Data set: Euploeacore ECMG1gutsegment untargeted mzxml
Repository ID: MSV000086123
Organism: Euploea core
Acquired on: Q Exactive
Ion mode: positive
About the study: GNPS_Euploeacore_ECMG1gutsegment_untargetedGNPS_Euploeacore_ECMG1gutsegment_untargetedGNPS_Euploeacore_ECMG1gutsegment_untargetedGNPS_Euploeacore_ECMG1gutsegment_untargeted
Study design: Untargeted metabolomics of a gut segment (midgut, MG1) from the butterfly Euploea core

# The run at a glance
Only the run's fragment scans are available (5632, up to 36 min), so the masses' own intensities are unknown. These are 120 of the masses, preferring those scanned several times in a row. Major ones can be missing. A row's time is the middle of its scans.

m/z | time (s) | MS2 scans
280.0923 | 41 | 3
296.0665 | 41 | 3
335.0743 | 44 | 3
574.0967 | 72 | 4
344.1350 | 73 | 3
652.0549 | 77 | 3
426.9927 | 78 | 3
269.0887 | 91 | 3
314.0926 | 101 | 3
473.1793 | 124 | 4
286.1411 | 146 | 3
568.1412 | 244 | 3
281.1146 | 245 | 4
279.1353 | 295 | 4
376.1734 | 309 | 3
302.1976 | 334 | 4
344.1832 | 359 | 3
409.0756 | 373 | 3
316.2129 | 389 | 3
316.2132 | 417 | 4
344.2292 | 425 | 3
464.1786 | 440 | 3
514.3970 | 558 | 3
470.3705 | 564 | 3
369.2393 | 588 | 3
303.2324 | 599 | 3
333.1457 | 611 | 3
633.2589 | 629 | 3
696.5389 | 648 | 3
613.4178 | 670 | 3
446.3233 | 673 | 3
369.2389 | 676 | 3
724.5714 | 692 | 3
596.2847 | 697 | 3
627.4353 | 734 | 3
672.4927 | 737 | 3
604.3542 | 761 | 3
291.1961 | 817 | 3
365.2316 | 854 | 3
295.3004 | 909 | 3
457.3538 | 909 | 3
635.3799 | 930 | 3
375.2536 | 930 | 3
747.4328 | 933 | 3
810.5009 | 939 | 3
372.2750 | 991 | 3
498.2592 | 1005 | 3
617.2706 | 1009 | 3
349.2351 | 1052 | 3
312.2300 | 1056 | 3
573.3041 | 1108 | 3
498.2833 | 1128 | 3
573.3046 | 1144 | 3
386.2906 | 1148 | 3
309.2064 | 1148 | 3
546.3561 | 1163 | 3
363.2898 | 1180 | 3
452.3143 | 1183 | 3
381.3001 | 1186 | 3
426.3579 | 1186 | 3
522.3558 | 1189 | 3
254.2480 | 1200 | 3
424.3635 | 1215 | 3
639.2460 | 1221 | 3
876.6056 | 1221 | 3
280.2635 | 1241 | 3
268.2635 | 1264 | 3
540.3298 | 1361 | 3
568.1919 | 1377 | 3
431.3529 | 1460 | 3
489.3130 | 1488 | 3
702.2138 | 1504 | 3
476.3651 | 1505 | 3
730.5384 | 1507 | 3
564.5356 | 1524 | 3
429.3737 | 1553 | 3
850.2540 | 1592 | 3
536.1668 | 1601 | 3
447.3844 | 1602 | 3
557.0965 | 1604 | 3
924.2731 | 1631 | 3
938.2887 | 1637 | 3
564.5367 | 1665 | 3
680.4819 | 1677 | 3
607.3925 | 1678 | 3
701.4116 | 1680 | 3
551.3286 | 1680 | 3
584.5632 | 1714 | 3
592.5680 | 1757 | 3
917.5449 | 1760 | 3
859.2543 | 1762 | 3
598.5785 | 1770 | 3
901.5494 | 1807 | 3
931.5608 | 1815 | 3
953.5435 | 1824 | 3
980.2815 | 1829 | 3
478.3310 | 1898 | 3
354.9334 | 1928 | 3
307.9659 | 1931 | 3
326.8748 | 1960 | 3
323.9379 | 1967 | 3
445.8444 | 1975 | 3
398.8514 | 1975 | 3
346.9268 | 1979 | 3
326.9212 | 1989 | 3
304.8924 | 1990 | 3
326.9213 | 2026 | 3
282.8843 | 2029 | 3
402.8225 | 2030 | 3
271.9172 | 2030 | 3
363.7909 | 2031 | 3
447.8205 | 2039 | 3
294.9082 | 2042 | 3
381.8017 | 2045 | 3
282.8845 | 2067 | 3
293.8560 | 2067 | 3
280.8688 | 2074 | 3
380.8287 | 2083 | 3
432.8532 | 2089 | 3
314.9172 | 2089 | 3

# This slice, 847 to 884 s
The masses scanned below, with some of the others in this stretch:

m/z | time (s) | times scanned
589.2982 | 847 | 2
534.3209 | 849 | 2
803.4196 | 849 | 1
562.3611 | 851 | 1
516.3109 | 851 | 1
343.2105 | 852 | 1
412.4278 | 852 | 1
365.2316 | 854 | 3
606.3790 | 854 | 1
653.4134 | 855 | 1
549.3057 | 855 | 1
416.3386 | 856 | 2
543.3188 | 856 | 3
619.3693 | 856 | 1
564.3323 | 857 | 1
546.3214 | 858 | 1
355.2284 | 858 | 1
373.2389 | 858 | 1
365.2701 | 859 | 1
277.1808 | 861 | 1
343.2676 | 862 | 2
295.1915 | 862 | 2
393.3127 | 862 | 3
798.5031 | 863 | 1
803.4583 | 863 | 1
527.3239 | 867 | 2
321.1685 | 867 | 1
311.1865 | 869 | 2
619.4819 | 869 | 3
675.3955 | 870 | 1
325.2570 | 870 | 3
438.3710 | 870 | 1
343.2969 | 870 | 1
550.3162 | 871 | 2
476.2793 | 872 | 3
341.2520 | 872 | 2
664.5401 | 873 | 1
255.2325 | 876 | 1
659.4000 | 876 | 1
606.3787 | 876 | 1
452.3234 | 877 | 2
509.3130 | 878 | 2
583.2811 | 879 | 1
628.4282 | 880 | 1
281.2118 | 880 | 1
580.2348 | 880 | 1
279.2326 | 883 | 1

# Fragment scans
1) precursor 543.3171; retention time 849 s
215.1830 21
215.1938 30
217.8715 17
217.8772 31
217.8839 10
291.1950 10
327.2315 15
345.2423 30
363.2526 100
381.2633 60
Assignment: Best ion formula, uncertain: C28H47O10+. Confidence 0.83.
Peaks: 381.2633 C22H37O5+ (C6H10O5 lost); 363.2526 C22H35O4+ (C6H12O6 lost); 345.2423 C22H33O3+ (C6H14O7 lost); 291.1950 C18H27O3+

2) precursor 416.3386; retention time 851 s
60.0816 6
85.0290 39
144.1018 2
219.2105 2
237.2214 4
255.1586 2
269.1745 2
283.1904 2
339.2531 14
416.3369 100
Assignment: Lipid: CAR 16:0;O (C23H45NO5, [M+H]+).
Peaks: 416.3369 precursor; 339.2531 C20H35O4+; 237.2214 C16H29O+ (C7H17NO4 lost); 219.2105 C16H27+; 144.1018 C7H14NO2+; 85.0290 C4H5O2+; 60.0816 C3H10N+

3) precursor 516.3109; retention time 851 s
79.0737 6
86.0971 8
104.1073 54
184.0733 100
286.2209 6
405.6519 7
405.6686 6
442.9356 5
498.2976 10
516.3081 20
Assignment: [M+H]+ of LPC 18:4, C26H46NO7P (rule-based lipid annotation).
Peaks: 516.3081 precursor; 498.2976 C26H45NO6P+ (H2O lost); 184.0733 C5H15NO4P+; 104.1073 C5H14NO+; 86.0971 C5H12N+

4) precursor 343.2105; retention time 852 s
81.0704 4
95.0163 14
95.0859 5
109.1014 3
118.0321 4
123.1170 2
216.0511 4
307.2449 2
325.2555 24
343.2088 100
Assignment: Small ions: 123.1170 C9H15+, 109.1014 C8H13+, 95.0859 C7H11+, 81.0704 C6H9+.

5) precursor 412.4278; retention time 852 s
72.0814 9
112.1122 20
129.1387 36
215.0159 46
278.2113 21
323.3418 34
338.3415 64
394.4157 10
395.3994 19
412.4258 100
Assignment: Small ions: 129.1387 C7H17N2+, 112.1122 C7H14N+, 72.0814 C4H10N+.

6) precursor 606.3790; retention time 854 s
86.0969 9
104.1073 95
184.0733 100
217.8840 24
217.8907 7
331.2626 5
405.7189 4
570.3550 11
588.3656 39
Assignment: Formula candidates: C30H57NO9P+ 0.61. Top candidate: [M+H]+ of C30H56NO9P. If C30H57NO9P+: peaks explained: 588.3656 C30H55NO8P+, 570.3550 C30H53NO7P+, 331.2626 C22H35O2+, 184.0733 C5H15NO4P+, 104.1073 C5H14NO+, 86.0969 C5H12N+.

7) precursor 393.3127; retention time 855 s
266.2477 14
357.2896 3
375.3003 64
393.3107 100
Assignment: Composition C23H41N2O3+; not identified further. Confidence 0.99.
Peaks: 393.3107 precursor; 375.3003 C23H39N2O2+ (H2O lost); 357.2896 C23H37N2O+ (2 H2O lost); 266.2477 C17H32NO+ (C6H9NO2 lost)

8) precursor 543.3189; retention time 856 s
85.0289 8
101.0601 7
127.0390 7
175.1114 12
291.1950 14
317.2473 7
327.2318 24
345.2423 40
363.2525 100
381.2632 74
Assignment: Best ion formula, uncertain: C28H47O10+. A better scan would help confirm this. Confidence 0.73.
Peaks: 381.2632 C22H37O5+ (C6H10O5 lost); 363.2525 C22H35O4+ (C6H12O6 lost); 345.2423 C22H33O3+ (C6H14O7 lost); 317.2473 C21H33O2+; 291.1950 C18H27O3+; 175.1114 C12H15O+; 127.0390 C6H7O3+; 101.0601 C5H9O2+; 85.0289 C4H5O2+

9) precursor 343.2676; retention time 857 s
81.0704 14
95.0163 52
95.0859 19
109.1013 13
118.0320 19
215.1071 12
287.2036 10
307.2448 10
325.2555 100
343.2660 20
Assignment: Likely formula C20H38O2S ([M+H]+, ion C20H39O2S+). Confidence 0.74.
Peaks: 343.2660 precursor; 325.2555 C20H37OS+ (H2O lost); 307.2448 C20H35S+ (2 H2O lost); 287.2036 C16H31O2S+ (C4H8 lost); 109.1013 C8H13+; 95.0859 C7H11+; 95.0163 C2H7O2S+; 81.0704 C6H9+
Ranked candidates for C20H38O2S [M+H]+: CCCCCC=CCC=CCCCCCCCCS(=O)CCO (in silico) 0.18; none of these 0.82

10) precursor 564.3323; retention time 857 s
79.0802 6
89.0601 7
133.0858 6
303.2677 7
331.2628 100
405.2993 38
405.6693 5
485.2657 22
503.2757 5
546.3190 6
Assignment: Small ions: 89.0601 C4H9O2+. Formula candidates: C27H51NO9P+ 0.50.

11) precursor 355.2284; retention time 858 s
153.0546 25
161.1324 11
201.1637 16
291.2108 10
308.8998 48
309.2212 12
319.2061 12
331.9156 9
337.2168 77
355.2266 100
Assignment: Composition C23H31O3+; not identified further. Confidence 0.99.
Peaks: 355.2266 precursor; 337.2168 C23H29O2+ (H2O lost); 319.2061 C23H27O+ (2 H2O lost); 309.2212 C22H29O+ (CH2O2 lost); 291.2108 C22H27+ (CH2O2 + H2O lost); 201.1637 C15H21+ (C8H10O3 lost); 161.1324 C12H17+ (C11H14O3 lost); 153.0546 C8H9O3+

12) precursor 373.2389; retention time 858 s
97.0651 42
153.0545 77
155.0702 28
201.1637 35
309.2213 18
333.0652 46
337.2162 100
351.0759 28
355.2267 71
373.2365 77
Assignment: Likely formula C23H32O4 ([M+H]+, ion C23H33O4+). Confidence 0.85.
Peaks: 373.2365 precursor; 355.2267 C23H31O3+ (H2O lost); 337.2162 C23H29O2+ (2 H2O lost); 309.2213 C22H29O+ (CH2O2 + H2O lost); 201.1637 C15H21+ (C8H12O4 lost); 155.0702 C8H11O3+; 153.0545 C8H9O3+; 97.0651 C6H9O+
Ranked candidates: CC12CCC(=O)CC1CCC1C2CCC2(C)C(C3=CC(=O)OC3)CCC12O as [M+H]+ 0.13; Periplogenin, CC12CCC(O)CC1(O)CCC1C2CCC2(C)C(C3=CC(=O)OC3)CCC12O as [M+H-H2O]+ 0.08; Gitoxigenin, CC12CCC(O)CC1CCC1C2CCC2(C)C(C3=CC(=O)OC3)C(O)CC12O as [M+H-H2O]+ 0.07; Oleagenin, CC12CCC3C(CCC1C1=CC(=O)OC1)(CCC1CC(O)CCC13C)C2=O as [M+H]+ 0.05; none of these 0.67

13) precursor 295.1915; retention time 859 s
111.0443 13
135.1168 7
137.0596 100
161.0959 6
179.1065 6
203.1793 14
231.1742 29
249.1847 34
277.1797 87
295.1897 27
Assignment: Likely formula C17H26O4 ([M+H]+, ion C17H27O4+). Confidence 0.84.
Peaks: 295.1897 precursor; 277.1797 C17H25O3+ (H2O lost); 249.1847 C16H25O2+ (CH2O2 lost); 231.1742 C16H23O+ (CH2O2 + H2O lost); 203.1793 C15H23+ (C2H4O4 lost); 179.1065 C11H15O2+ (C6H12O2 lost); 161.0959 C11H13O+ (C6H14O3 lost); 137.0596 C8H9O2+ (C9H18O2 lost); 135.1168 C10H15+ (C7H12O4 lost); 111.0443 C6H7O2+ (C11H20O2 lost)

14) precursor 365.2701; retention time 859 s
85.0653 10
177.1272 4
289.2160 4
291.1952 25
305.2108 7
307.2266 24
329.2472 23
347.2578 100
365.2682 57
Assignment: Composition C22H37O4+; not identified further. Confidence 0.99.
Peaks: 365.2682 precursor; 347.2578 C22H35O3+ (H2O lost); 329.2472 C22H33O2+ (2 H2O lost); 307.2266 C19H31O3+ (C3H6O lost); 305.2108 C19H29O3+ (C3H8O lost); 291.1952 C18H27O3+ (C4H10O lost); 289.2160 C19H29O2+ (C3H8O2 lost); 177.1272 C12H17O+ (C10H20O3 lost); 85.0653 C5H9O+

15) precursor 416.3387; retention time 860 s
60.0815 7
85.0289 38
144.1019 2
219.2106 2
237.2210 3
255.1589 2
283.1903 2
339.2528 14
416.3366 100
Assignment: Fragments are those of a acylcarnitine. Mass fits CAR 16:0;O, C23H45NO5, as [M+H]+. Only the carbons, unsaturation and extra oxygens of the chain are known.
Peaks: 416.3366 precursor; 339.2528 C20H35O4+; 237.2210 C16H29O+ (C7H17NO4 lost); 219.2106 C16H27+; 144.1019 C7H14NO2+; 85.0289 C4H5O2+; 60.0815 C3H10N+

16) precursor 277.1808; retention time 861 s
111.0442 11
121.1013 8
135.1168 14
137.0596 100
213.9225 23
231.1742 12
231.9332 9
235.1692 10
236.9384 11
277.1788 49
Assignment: Composition C17H25O3+; not identified further. Confidence 1.00.
Peaks: 277.1788 precursor; 235.1692 C15H23O2+ (C2H2O lost); 231.1742 C16H23O+ (CH2O2 lost); 137.0596 C8H9O2+ (C9H16O lost); 135.1168 C10H15+ (C7H10O3 lost); 121.1013 C9H13+ (C8H12O3 lost); 111.0442 C6H7O2+ (C11H18O lost)

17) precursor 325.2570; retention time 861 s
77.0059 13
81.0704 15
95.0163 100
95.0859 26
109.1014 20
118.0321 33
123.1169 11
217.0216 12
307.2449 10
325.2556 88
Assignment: Best ion formula, uncertain: C20H37OS+. Another ion of the same compound would help confirm this.

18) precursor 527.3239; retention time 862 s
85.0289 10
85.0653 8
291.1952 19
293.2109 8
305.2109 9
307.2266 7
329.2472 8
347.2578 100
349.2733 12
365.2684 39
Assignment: Best ion formula, uncertain: C28H47O9+. Confidence 0.57.
Peaks: 365.2684 C22H37O4+ (C6H10O5 lost); 349.2733 C22H37O3+ (C6H10O6 lost); 347.2578 C22H35O3+ (C6H12O6 lost); 329.2472 C22H33O2+ (C6H14O7 lost); 307.2266 C19H31O3+; 305.2109 C19H29O3+; 293.2109 C18H29O3+; 291.1952 C18H27O3+; 85.0653 C5H9O+; 85.0289 C4H5O2+

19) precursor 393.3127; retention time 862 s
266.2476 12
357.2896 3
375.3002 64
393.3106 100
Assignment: Composition C23H41N2O3+; not identified further. Confidence 0.99.
Peaks: 393.3106 precursor; 375.3002 C23H39N2O2+ (H2O lost); 357.2896 C23H37N2O+ (2 H2O lost); 266.2476 C17H32NO+ (C6H9NO2 lost)

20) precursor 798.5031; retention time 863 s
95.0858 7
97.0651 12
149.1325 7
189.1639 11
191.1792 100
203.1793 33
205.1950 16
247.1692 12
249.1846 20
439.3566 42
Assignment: Best ion formula, uncertain: C42H72NO13+. Confidence 0.58.
Peaks: 439.3566 C30H47O2+; 249.1846 C16H25O2+; 247.1692 C16H23O2+; 205.1950 C15H25+; 203.1793 C15H23+; 191.1792 C14H23+; 189.1639 C14H21+; 149.1325 C11H17+; 97.0651 C6H9O+; 95.0858 C7H11+
Ranked candidates for C42H68O13 [M+NH4]+: CC1(C)CCC2(C(=O)OC3OC(CO)C(O)C(O)C3O)CCC3(C)C(=CCC4C5(C)CCC(OC6OC(CO)C(O)C(O)C6O)C(C)(C)C5CCC43C)C2C1 0.11; CC1(C)CCC2(C(=O)O)CCC3(C)C(=CCC4C5(C)CCC(OC6C(O)C(CO)OC(OC7OC(CO)C(O)C(O)C7O)C6O)C(C)(C)C5CCC43C)C2C1 0.06; Acutoside a, CC1(C)CCC2(C(=O)O)CCC3(C)C(=CCC4C5(C)CCC(OC6OC(CO)C(O)C(O)C6OC6OC(CO)C(O)C(O)C6O)C(C)(C)C5CCC43C)C2C1 0.06; CC1(C(=O)O)CCC2(C)CCC3(C)C(=CCC4C5(C)CCC(OC6OC(CO)C(OC7OC(CO)C(O)C(O)C7O)C(O)C6O)C(C)(C)C5CCC43C)C2C1 0.05; CC1(C)CCC2(C(=O)OC3OC(COC4OC(CO)C(O)C(O)C4O)C(O)C(O)C3O)CCC3(C)C(=CCC4C5(C)CCC(O)C(C)(C)C5CCC43C)C2C1 0.05; none of these 0.67

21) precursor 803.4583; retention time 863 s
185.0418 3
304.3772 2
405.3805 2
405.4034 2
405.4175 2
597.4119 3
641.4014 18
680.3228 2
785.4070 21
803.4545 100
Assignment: Best ion formula, uncertain: C42H68NaO13+. Confidence 0.59.
Peaks: 803.4545 precursor; 641.4014 C36H58NaO8+ (C6H10O5 lost); 597.4119 C35H58NaO6+; 185.0418 C6H10NaO5+

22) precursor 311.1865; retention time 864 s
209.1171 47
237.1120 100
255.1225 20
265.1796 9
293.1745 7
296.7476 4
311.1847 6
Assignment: Best ion formula, uncertain: C17H27O5+. Confidence 0.83.
Peaks: 311.1847 precursor; 293.1745 C17H25O4+ (H2O lost); 265.1796 C16H25O3+ (CH2O2 lost); 255.1225 C13H19O5+ (C4H8 lost); 237.1120 C13H17O4+ (C4H10O lost); 209.1171 C12H17O3+ (C5H10O2 lost)

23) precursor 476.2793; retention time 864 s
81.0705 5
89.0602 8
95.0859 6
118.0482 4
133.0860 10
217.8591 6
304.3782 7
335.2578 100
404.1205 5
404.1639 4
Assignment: Lipid: LPE 18:3 (C23H42NO7P, [M+H]+).
Peaks: 335.2578 C21H35O3+ (C2H8NO4P lost); 133.0860 C6H13O3+; 95.0859 C7H11+; 89.0602 C4H9O2+; 81.0705 C6H9+

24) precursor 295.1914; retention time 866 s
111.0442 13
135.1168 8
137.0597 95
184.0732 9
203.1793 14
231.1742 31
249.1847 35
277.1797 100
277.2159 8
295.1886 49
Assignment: Likely formula C17H26O4 ([M+H]+, ion C17H27O4+). Confidence 0.83.
Peaks: 295.1886 precursor; 277.1797 C17H25O3+ (H2O lost); 249.1847 C16H25O2+ (CH2O2 lost); 231.1742 C16H23O+ (CH2O2 + H2O lost); 203.1793 C15H23+ (C2H4O4 lost); 137.0597 C8H9O2+ (C9H18O2 lost); 135.1168 C10H15+ (C7H12O4 lost); 111.0442 C6H7O2+ (C11H20O2 lost)

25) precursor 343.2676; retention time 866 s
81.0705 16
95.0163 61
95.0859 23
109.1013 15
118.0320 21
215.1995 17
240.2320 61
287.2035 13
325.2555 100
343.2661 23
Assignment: Likely formula C20H38O2S ([M+H]+, ion C20H39O2S+). Confidence 0.73.
Peaks: 343.2661 precursor; 325.2555 C20H37OS+ (H2O lost); 287.2035 C16H31O2S+ (C4H8 lost); 109.1013 C8H13+; 95.0859 C7H11+; 95.0163 C2H7O2S+; 81.0705 C6H9+
Ranked candidates for C20H38O2S [M+H]+: CCCCCC=CCC=CCCCCCCCCS(=O)CCO (in silico) 0.18; none of these 0.82

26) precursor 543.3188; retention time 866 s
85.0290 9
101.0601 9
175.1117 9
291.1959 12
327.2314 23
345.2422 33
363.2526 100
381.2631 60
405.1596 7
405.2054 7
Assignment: Small ions: 101.0601 C5H9O2+, 85.0290 C4H5O2+. Formula candidates: C27H48N2O7P+ 0.08.

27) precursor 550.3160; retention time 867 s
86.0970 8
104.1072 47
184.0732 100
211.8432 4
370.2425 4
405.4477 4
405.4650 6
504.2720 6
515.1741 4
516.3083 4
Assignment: Small ions: 104.1072 C5H14NO+, 86.0970 C5H12N+. Commonly read as 104.1072 (choline), though other structures fit. Formula candidates: C26H49NO9P+ 0.15.

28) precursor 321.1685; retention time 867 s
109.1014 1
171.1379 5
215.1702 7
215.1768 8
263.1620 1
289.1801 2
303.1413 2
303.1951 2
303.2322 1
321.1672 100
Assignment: Small ions: 109.1014 C8H13+.

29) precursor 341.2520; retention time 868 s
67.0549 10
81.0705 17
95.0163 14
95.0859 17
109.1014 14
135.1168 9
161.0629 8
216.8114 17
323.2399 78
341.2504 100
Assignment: Small ions: 135.1168 C10H15+, 109.1014 C8H13+, 95.0859 C7H11+, 81.0705 C6H9+, 67.0549 C5H7+. Formula candidates: C20H37O2S+ 0.35.

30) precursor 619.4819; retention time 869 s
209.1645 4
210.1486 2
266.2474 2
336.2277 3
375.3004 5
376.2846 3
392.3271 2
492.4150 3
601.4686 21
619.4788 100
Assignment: Formula candidates: C33H68N2O6P+ 0.10.

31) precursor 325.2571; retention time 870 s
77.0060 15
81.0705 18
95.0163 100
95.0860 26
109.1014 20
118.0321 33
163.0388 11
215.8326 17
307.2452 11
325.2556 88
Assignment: Best ion formula, uncertain: C20H37OS+. Another ion of the same compound would help confirm this.

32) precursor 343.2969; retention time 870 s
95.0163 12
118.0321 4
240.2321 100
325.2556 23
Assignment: Composition C19H39N2O3+; not identified further. Confidence 1.00.
Peaks: 240.2321 C15H30NO+ (C4H9NO2 lost)

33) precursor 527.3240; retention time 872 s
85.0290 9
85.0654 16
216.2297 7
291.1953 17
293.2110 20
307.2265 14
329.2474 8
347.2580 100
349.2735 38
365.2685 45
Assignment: Best ion formula, uncertain: C28H47O9+. Confidence 0.57.
Peaks: 365.2685 C22H37O4+ (C6H10O5 lost); 349.2735 C22H37O3+ (C6H10O6 lost); 347.2580 C22H35O3+ (C6H12O6 lost); 329.2474 C22H33O2+ (C6H14O7 lost); 307.2265 C19H31O3+; 293.2110 C18H29O3+; 291.1953 C18H27O3+; 85.0654 C5H9O+; 85.0290 C4H5O2+

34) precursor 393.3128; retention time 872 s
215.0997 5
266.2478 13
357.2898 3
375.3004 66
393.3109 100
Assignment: Composition C23H41N2O3+; not identified further. Confidence 0.99.
Peaks: 393.3109 precursor; 375.3004 C23H39N2O2+ (H2O lost); 357.2898 C23H37N2O+ (2 H2O lost); 266.2478 C17H32NO+ (C6H9NO2 lost)

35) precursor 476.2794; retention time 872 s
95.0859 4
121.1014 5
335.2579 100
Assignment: Fragments are those of a lysophosphatidylethanolamine. Mass fits LPE 18:3, C23H42NO7P, as [M+H]+. The chain is known only by its carbons and double bonds.
Peaks: 335.2579 C21H35O3+ (C2H8NO4P lost); 121.1014 C9H13+; 95.0859 C7H11+

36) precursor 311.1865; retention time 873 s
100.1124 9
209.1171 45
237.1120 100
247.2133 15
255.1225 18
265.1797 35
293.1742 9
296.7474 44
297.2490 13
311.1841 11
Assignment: Best ion formula, uncertain: C17H27O5+. Confidence 0.59.
Peaks: 311.1841 precursor; 293.1742 C17H25O4+ (H2O lost); 265.1797 C16H25O3+ (CH2O2 lost); 255.1225 C13H19O5+ (C4H8 lost); 237.1120 C13H17O4+ (C4H10O lost); 209.1171 C12H17O3+ (C5H10O2 lost)

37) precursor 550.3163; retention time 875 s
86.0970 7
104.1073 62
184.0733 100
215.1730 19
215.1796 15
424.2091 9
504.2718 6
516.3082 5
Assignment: Small ions: 104.1073 C5H14NO+, 86.0970 C5H12N+. Commonly read as 104.1073 (choline), though other structures fit. Formula candidates: C26H49NO9P+ 0.43.

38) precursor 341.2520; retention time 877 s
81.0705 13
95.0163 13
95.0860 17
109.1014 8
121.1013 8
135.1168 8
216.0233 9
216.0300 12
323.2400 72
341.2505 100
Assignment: Small ions: 135.1168 C10H15+, 121.1013 C9H13+, 109.1014 C8H13+, 95.0860 C7H11+, 81.0705 C6H9+. Formula candidates: C20H37O2S+ 0.41.

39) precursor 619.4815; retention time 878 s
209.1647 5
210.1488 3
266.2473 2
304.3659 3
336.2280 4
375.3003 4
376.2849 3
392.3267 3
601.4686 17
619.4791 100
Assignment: Formula candidates: C35H63N4O5+ 0.14.

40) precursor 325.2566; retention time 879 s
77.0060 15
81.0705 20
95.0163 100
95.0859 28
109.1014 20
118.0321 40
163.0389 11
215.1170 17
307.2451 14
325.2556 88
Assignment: Losses from the precursor: H2O to 307.2451. Small ions: 109.1014 C8H13+, 95.0859 C7H11+, 81.0705 C6H9+.

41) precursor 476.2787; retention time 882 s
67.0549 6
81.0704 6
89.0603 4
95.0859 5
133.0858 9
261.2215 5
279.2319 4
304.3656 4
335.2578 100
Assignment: Lipid: LPE 18:3 (C23H42NO7P, [M+H]+). Double-bond position and branching are not determined.
Peaks: 335.2578 C21H35O3+ (C2H8NO4P lost); 279.2319 C18H31O2+ (C5H12NO5P lost); 261.2215 C18H29O+; 133.0858 C6H13O3+; 95.0859 C7H11+; 89.0603 C4H9O2+; 81.0704 C6H9+; 67.0549 C5H7+

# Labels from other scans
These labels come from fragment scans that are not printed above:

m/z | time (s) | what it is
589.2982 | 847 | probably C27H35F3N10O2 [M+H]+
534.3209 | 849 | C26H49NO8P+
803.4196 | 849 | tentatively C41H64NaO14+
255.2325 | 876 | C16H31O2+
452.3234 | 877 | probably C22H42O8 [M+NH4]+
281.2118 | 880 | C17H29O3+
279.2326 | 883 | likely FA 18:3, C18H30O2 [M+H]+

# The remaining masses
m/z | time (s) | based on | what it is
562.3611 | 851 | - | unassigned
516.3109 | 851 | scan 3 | LPC 18:4, C26H46NO7P [M+H]+
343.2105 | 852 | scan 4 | unassigned
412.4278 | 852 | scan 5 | unassigned
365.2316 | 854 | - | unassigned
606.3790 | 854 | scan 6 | unassigned
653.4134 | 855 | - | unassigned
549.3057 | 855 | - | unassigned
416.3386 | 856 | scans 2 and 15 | CAR 16:0;O, C23H45NO5 [M+H]+
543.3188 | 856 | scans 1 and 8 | tentatively C28H47O10+
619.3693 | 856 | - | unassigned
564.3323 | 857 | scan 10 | unassigned
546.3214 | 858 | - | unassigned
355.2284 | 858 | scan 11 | C23H31O3+
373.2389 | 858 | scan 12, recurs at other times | probably C23H32O4 [M+H]+ (perhaps background, or a peak's tail)
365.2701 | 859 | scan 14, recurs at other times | C22H37O4+ (perhaps background, or a peak's tail)
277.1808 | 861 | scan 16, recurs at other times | C17H25O3+ (perhaps background, or a peak's tail)
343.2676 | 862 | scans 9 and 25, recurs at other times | probably C20H38O2S [M+H]+ (perhaps background, or a peak's tail)
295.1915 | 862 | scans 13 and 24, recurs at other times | probably C17H26O4 [M+H]+ (perhaps background, or a peak's tail)
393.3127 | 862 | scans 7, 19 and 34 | C23H41N2O3+
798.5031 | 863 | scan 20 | tentatively C42H72NO13+
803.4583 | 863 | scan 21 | tentatively C42H68NaO13+
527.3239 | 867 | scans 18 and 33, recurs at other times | tentatively C28H47O9+ (perhaps background, or a peak's tail)
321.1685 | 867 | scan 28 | unassigned
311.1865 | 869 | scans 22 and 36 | tentatively C17H27O5+
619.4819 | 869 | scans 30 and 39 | unassigned
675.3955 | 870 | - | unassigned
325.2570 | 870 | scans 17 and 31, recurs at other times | tentatively C20H37OS+ (perhaps background, or a peak's tail)
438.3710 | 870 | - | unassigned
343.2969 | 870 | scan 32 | C19H39N2O3+
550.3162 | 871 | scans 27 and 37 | unassigned
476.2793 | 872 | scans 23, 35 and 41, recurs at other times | LPE 18:3, C23H42NO7P [M+H]+ (perhaps background, or a peak's tail)
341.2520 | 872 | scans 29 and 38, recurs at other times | unassigned (perhaps background, or a peak's tail)
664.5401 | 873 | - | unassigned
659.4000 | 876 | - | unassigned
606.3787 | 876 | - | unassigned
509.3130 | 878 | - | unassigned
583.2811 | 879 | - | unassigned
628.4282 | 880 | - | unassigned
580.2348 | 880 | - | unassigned